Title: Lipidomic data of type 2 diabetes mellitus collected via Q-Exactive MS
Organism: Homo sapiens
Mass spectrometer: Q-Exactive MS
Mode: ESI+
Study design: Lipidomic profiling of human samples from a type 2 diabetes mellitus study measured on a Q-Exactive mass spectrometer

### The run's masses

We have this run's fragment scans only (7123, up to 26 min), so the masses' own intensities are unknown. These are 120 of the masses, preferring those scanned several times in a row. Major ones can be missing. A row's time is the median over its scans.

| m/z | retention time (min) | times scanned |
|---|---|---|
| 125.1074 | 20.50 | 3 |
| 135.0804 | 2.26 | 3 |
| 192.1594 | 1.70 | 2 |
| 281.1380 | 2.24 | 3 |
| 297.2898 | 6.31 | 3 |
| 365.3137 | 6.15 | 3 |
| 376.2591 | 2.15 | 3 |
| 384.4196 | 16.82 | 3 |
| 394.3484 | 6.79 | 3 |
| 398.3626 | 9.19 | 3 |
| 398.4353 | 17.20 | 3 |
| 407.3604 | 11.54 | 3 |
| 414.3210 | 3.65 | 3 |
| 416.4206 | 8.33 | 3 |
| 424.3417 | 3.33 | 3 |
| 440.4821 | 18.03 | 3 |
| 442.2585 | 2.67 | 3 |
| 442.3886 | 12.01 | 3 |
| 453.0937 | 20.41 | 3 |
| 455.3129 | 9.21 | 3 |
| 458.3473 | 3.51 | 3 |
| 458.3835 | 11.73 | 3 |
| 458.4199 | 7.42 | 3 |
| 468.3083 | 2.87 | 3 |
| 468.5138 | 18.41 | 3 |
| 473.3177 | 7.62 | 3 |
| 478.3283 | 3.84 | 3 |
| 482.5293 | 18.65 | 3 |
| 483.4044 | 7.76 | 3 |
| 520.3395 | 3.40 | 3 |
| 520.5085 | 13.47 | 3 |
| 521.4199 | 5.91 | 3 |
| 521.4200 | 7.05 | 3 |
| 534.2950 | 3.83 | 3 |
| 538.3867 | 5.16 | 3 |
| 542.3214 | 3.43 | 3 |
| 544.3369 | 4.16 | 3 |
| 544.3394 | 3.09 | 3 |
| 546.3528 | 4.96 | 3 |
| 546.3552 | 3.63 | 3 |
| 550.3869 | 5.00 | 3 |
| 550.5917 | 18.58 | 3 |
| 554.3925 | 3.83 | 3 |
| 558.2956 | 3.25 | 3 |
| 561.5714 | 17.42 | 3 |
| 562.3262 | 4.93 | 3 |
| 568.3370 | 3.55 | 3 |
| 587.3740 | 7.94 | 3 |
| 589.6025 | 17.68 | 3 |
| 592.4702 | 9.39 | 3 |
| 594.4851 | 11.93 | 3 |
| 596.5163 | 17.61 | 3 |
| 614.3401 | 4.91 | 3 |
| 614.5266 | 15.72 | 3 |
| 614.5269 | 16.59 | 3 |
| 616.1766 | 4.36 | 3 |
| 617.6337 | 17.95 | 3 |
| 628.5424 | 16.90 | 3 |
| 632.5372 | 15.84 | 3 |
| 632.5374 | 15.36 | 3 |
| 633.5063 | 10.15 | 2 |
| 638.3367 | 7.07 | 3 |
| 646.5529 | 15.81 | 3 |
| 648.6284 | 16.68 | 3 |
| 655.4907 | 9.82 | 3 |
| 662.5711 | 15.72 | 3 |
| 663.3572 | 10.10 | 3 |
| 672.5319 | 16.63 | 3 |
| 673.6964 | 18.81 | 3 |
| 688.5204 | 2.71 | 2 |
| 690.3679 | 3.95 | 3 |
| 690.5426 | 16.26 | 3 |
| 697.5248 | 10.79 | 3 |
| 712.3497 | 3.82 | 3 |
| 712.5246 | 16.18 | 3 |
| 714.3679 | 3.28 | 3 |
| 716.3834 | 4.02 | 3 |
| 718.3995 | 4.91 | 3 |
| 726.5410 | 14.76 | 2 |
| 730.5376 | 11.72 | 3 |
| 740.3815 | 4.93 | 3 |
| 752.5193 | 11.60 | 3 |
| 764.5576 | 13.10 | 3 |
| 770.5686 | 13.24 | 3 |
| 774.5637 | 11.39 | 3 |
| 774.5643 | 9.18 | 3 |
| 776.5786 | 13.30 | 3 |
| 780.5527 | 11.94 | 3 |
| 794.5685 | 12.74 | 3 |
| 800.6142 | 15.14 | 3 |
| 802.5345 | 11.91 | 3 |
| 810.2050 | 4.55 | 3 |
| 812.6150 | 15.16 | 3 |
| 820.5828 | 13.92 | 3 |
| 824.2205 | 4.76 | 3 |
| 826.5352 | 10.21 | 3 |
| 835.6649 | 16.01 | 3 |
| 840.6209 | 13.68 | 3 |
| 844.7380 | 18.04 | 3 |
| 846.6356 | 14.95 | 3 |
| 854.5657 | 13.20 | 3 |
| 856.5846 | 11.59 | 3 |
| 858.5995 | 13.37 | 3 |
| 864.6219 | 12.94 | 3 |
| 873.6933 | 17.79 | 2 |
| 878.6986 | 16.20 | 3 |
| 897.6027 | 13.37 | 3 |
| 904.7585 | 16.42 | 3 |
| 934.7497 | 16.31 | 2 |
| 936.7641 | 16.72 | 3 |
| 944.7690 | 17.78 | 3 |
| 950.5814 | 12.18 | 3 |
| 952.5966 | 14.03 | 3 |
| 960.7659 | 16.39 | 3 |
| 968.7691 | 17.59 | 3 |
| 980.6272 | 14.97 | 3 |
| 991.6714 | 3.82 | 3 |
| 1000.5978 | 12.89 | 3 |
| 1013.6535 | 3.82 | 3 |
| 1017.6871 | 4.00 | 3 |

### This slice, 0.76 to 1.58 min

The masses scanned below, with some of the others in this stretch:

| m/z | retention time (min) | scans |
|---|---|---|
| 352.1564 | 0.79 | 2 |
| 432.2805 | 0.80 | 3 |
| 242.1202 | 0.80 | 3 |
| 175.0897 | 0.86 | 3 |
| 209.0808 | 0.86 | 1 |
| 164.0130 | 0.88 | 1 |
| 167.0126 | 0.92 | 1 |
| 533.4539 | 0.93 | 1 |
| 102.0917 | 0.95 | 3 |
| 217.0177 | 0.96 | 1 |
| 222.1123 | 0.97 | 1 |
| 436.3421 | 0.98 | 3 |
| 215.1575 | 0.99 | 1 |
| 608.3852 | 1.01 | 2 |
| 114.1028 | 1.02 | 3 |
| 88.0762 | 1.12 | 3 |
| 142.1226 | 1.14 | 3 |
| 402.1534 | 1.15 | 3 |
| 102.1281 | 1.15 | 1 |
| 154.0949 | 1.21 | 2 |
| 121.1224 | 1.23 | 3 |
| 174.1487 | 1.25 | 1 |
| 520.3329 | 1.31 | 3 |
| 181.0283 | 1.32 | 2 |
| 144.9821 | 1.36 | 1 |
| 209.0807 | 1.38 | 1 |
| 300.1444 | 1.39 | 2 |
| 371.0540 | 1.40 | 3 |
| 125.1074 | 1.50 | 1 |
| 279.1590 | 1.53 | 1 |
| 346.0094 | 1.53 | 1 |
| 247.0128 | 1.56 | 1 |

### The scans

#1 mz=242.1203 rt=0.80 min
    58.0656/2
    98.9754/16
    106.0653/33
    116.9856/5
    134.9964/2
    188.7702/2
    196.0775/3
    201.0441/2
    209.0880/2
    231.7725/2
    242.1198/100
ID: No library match. Formula: undetermined. Low-mass fragments fit 106.0653 C7H8N+, 58.0656 C3H8N+.

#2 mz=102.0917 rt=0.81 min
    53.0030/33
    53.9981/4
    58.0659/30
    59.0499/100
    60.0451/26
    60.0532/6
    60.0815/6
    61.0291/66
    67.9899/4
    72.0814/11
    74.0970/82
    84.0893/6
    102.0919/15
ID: Tentative composition C5H12NO+. Possibly formed in the source.
Annotated peaks:
- 102.0919 = C5H12NO+ (precursor)
- 74.0970 = C4H12N+ (loss of CO)
- 72.0814 = C4H10N+ (loss of CH2O)
- 60.0815 = C3H10N+ (loss of C2H2O)
- 60.0451 = C2H6NO+ (loss of C3H6)
- 59.0499 = C3H7O+ (loss of C2H5N)
- 58.0659 = C3H8N+ (loss of C2H4O)

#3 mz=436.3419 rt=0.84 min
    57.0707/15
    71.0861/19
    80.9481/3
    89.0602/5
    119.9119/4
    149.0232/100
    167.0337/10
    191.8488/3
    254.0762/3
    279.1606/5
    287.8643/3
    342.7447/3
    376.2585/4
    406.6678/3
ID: Ion C26H46NO4+, likely [M+NH4]+ of C26H42O4; structure open. Likely class: Benzene and substituted derivatives.
Annotated peaks:
- 279.1606 = C16H23O4+ (loss of C10H23N)
- 167.0337 = C8H7O4+
- 149.0232 = C8H5O3+
- 71.0861 = C5H11+
- 57.0707 = C4H9+
Ranked candidates for C26H42O4 [M+NH4]+:
- Dinonyl phthalate, CCCCCCCCCOC(=O)c1ccccc1C(=O)OCCCCCCCCC: 0.11
- Octyl decyl phthalate, CCCCCCCCCCOC(=O)c1ccccc1C(=O)OCCCCCCCC: 0.05
- 1-O-heptyl 2-O-undecyl benzene-1,2-dicarboxylate, CCCCCCCCCCCOC(=O)c1ccccc1C(=O)OCCCCCCC: 0.04
- bis(2-ethylheptyl) benzene-1,2-dicarboxylate, CCCCCC(CC)COC(=O)c1ccccc1C(=O)OCC(CC)CCCCC: 0.03
- something else: 0.77

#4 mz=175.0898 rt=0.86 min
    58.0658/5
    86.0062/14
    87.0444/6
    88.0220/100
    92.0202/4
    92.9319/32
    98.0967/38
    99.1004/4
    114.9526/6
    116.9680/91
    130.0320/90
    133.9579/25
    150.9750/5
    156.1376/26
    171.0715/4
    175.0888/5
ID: Ion C7H15N2OS+, likely [M+H]+ of C7H14N2OS; structure open.
Annotated peaks:
- 175.0888 = C7H15N2OS+ (precursor)
- 130.0320 = C5H8NOS+ (loss of C2H7N)
- 98.0967 = C6H12N+ (loss of CH3NOS)
- 88.0220 = C3H6NS+ (loss of C4H9NO)
- 86.0062 = C3H4NS+ (loss of C4H11NO)
- 58.0658 = C3H8N+ (loss of C4H7NOS)
Ranked candidates for C7H14N2OS [M+H]+:
- N,N-dimethylmorpholine-4-carbothioamide, CN(C)C(=S)N1CCOCC1: 0.29
- something else: 0.71

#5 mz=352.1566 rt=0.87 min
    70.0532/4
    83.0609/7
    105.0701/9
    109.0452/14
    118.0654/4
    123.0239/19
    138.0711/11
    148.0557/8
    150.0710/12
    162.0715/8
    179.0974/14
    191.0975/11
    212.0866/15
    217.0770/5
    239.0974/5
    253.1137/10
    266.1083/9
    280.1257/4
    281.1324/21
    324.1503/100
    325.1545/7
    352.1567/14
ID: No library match. Formula: undetermined. Low-mass fragments fit 105.0701 C8H9+, 83.0609 C4H7N2+.

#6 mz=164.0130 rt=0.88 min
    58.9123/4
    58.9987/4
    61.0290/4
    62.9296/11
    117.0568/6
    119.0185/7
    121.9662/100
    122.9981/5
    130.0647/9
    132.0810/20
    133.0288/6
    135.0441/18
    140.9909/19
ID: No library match. Formula: undetermined. Neutral losses: C3H6 to 121.9662.

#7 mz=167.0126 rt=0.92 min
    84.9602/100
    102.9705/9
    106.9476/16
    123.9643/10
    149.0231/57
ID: Reads as inorganic or metal-containing ion.

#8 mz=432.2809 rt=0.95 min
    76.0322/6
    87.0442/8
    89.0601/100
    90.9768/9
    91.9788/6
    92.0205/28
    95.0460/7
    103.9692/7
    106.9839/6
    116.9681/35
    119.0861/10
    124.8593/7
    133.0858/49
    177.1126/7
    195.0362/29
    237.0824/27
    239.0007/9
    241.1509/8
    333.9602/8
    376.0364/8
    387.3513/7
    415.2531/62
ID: Likely Nonaethylene glycol, OCCOCCOCCOCCOCCOCCOCCOCCOCCO or a close isomer (C18H38O10, [M+NH4]+).

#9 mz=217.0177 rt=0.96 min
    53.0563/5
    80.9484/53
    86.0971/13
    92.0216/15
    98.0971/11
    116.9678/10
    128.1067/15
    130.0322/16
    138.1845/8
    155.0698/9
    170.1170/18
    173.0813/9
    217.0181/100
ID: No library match. Formula: undetermined.

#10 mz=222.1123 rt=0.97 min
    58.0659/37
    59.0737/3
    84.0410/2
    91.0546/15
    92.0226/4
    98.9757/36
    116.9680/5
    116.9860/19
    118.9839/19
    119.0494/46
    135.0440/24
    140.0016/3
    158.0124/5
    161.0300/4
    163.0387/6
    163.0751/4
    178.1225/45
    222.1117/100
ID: Tentative composition C12H16NO3+.
Annotated peaks:
- 222.1117 = C12H16NO3+ (precursor)
- 178.1225 = C11H16NO+ (loss of CO2)
- 163.0751 = C10H11O2+ (loss of C2H5NO)
- 163.0387 = C9H7O3+ (loss of C3H9N)
- 135.0440 = C8H7O2+ (loss of C4H9NO)
- 119.0494 = C8H7O+ (loss of C4H9NO2)
- 91.0546 = C7H7+ (loss of C5H9NO3)
- 58.0659 = C3H8N+ (loss of C9H8O3)

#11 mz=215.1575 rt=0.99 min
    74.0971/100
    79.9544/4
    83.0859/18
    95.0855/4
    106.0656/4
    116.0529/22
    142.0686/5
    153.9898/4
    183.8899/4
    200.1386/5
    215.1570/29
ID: [M+H]+ of C11H22N2S; a weak lead is 3-cyclohexyl-1,1-diethylthiourea, CCN(CC)C(=S)NC1CCCCC1 or something close to it. Likely class: Thioureas.
Annotated peaks:
- 215.1570 = C11H23N2S+ (precursor)
- 142.0686 = C7H12NS+ (loss of C4H11N)
- 116.0529 = C5H10NS+ (loss of C6H13N)
- 95.0855 = C7H11+ (loss of C4H12N2S)
- 83.0859 = C6H11+ (loss of C5H12N2S)
- 74.0971 = C4H12N+ (loss of C7H11NS)
Ranked candidates for C11H22N2S [M+H]+:
- 3-cyclohexyl-1,1-diethylthiourea, CCN(CC)C(=S)NC1CCCCC1: 0.44
- something else: 0.56

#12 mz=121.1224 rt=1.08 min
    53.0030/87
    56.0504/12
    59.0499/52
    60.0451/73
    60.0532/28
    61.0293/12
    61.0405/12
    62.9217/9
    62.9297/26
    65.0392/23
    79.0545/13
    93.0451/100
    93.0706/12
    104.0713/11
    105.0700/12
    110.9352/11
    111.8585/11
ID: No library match. Formula: undetermined.

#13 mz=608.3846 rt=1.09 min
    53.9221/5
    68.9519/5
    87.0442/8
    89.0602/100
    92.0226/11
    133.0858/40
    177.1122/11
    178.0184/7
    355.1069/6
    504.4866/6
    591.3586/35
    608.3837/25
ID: Likely HO-PEG13-OH, OCCOCCOCCOCCOCCOCCOCCOCCOCCOCCOCCOCCOCCO or a close isomer (C26H54O14, [M+NH4]+). Likely class: Organooxygen compounds.
Annotated peaks:
- 608.3837 = C26H58NO14+ (precursor)
- 591.3586 = C26H55O14+ (loss of NH3)
- 177.1122 = C8H17O4+
- 133.0858 = C6H13O3+
- 89.0602 = C4H9O2+
- 87.0442 = C4H7O2+
Ranked candidates for C26H54O14 [M+NH4]+:
- HO-PEG13-OH, OCCOCCOCCOCCOCCOCCOCCOCCOCCOCCOCCOCCOCCO: 0.39
- something else: 0.61

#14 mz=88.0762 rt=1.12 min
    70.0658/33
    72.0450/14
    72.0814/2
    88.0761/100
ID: Ion C4H10NO+, likely [M+H]+ of C4H9NO; structure open.
Annotated peaks:
- 88.0761 = C4H10NO+ (precursor)
- 72.0450 = C3H6NO+ (loss of CH4)
- 70.0658 = C4H8N+ (loss of H2O)

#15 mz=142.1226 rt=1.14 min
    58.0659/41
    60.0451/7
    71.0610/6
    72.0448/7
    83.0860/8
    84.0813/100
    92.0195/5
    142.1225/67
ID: Ion C8H16NO+, likely [M+H]+ of C8H15NO; structure open.
Annotated peaks:
- 142.1225 = C8H16NO+ (precursor)
- 84.0813 = C5H10N+ (loss of C3H6O)
- 83.0860 = C6H11+ (loss of C2H5NO)
- 72.0448 = C3H6NO+ (loss of C5H10)
- 60.0451 = C2H6NO+ (loss of C6H10)
- 58.0659 = C3H8N+ (loss of C5H8O)

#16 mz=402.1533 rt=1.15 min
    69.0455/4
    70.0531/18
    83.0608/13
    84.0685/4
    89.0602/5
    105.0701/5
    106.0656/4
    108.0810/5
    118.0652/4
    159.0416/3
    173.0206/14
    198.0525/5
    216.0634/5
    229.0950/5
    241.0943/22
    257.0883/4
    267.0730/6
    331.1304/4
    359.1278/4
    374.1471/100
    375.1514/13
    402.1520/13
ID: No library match. Formula: undetermined. Low-mass fragments fit 105.0701 C8H9+, 89.0602 C4H9O2+, 83.0608 C4H7N2+.

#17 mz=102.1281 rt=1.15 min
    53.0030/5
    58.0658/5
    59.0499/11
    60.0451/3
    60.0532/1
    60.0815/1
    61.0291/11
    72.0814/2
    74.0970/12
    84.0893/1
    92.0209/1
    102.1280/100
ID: Tentative composition C6H16N+.

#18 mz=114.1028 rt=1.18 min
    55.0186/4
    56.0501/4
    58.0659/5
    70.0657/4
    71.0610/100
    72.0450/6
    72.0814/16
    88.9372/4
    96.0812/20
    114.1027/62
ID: Ion C5H12N3+, likely [M+H]+ of C5H11N3; structure open.
Annotated peaks:
- 114.1027 = C5H12N3+ (precursor)
- 72.0814 = C4H10N+ (loss of CH2N2)
- 71.0610 = C3H7N2+ (loss of C2H5N)
- 58.0659 = C3H8N+ (loss of C2H4N2)

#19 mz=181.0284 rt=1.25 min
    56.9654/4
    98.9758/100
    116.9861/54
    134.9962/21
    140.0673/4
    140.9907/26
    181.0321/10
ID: Reads as calcium adduct ion (CaC6H9N2O2+).

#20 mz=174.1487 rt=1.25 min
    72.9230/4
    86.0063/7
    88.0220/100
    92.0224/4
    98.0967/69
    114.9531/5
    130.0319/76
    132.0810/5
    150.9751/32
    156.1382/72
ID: Composition C9H20NO2+; not identified further. Much of the strong signal is not assigned to this ion.

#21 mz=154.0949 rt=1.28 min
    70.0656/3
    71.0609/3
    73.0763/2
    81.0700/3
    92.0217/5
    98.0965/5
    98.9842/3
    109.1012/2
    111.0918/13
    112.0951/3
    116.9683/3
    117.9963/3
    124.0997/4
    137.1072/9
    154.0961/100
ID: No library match. Formula: undetermined. Low-mass fragments fit 73.0763 C3H9N2+, 71.0609 C3H7N2+, 70.0656 C4H8N+. Often a marker: 70.0656 (proline immonium); isomers are possible.

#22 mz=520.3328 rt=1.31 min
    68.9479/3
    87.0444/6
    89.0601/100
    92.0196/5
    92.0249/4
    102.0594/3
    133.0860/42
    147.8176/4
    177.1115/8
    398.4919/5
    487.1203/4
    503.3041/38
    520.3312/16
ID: Tentatively undecaethylene glycol, OCCOCCOCCOCCOCCOCCOCCOCCOCCOCCOCCO (C22H46O12, [M+NH4]+). The call may need more than this one scan.
Annotated peaks:
- 520.3312 = C22H50NO12+ (precursor)
- 133.0860 = C6H13O3+
- 89.0601 = C4H9O2+
- 87.0444 = C4H7O2+
Ranked candidates for C22H46O12 [M+NH4]+:
- undecaethylene glycol, OCCOCCOCCOCCOCCOCCOCCOCCOCCOCCOCCO: 0.53
- something else: 0.47

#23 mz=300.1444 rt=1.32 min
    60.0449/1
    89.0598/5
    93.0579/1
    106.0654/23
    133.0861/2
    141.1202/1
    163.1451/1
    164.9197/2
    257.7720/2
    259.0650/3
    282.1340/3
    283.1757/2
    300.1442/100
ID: Tentative composition C14H22NO6+. A better scan would help confirm this.
Annotated peaks:
- 300.1442 = C14H22NO6+ (precursor)
- 282.1340 = C14H20NO5+ (loss of H2O)
- 133.0861 = C6H13O3+ (loss of C8H9NO3)
- 106.0654 = C7H8N+ (loss of C7H14O6)
- 89.0598 = C4H9O2+
- 60.0449 = C2H6NO+

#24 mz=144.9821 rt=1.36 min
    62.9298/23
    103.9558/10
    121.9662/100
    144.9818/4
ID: Reads as inorganic or metal-containing ion.

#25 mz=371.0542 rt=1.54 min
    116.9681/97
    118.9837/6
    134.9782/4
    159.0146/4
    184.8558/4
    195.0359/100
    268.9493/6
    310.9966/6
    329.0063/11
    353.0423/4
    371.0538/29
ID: Reads as metal adduct ion.

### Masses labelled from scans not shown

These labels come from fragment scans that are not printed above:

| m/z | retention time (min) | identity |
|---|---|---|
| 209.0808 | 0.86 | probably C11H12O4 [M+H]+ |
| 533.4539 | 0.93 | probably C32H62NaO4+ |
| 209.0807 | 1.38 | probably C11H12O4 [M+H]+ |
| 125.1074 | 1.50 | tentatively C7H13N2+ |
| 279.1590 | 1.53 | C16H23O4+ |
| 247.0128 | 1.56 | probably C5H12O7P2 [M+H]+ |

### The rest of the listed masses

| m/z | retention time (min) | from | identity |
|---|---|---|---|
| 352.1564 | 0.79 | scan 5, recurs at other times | unknown (perhaps background, or a peak's tail) |
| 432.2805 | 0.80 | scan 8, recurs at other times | likely Nonaethylene glycol or an isomer, C18H38O10 [M+NH4]+, usually a lab contaminant (perhaps background, or a peak's tail) |
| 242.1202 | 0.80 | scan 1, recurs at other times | unknown (perhaps background, or a peak's tail) |
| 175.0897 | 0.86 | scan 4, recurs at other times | probably C7H14N2OS [M+H]+ (perhaps background, or a peak's tail) |
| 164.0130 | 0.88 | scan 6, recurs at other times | unknown (perhaps background, or a peak's tail) |
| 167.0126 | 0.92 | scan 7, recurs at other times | probably an inorganic or metal-containing ion (perhaps background, or a peak's tail) |
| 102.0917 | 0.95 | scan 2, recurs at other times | tentatively C5H12NO+ (perhaps background, or a peak's tail) |
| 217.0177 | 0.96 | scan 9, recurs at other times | unknown (perhaps background, or a peak's tail) |
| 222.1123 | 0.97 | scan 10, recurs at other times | tentatively C12H16NO3+ (perhaps background, or a peak's tail) |
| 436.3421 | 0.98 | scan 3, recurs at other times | probably C26H42O4 [M+NH4]+ (perhaps background, or a peak's tail) |
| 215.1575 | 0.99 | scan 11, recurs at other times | tentatively 3-cyclohexyl-1,1-diethylthiourea or an isomer, C11H22N2S [M+H]+, usually a lab contaminant (perhaps background, or a peak's tail) |
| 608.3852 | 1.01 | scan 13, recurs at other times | likely HO-PEG13-OH or an isomer, C26H54O14 [M+NH4]+, usually a lab contaminant (perhaps background, or a peak's tail) |
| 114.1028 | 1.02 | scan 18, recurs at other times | probably C5H11N3 [M+H]+ (perhaps background, or a peak's tail) |
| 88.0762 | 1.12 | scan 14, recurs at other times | probably C4H9NO [M+H]+ (perhaps background, or a peak's tail) |
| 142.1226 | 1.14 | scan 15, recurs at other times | probably C8H15NO [M+H]+ (perhaps background, or a peak's tail) |
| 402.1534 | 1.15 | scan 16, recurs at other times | unknown (perhaps background, or a peak's tail) |
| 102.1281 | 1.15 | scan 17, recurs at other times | tentatively C6H16N+ (perhaps background, or a peak's tail) |
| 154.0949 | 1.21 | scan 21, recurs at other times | unknown (perhaps background, or a peak's tail) |
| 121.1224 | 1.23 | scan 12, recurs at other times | unknown (perhaps background, or a peak's tail) |
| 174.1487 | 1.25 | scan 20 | probably C9H20NO2+ (the spectrum may be mixed) |
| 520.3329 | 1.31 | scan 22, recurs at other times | tentatively undecaethylene glycol, C22H46O12 [M+NH4]+, usually a lab contaminant (perhaps background, or a peak's tail) |
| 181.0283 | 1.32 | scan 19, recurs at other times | probably a calcium adduct ion (perhaps background, or a peak's tail) |
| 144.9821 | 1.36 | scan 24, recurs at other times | probably an inorganic or metal-containing ion (perhaps background, or a peak's tail) |
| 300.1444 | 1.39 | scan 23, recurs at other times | tentatively C14H22NO6+ (perhaps background, or a peak's tail) |
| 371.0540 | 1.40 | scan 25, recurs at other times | probably a metal adduct ion (perhaps background, or a peak's tail) |
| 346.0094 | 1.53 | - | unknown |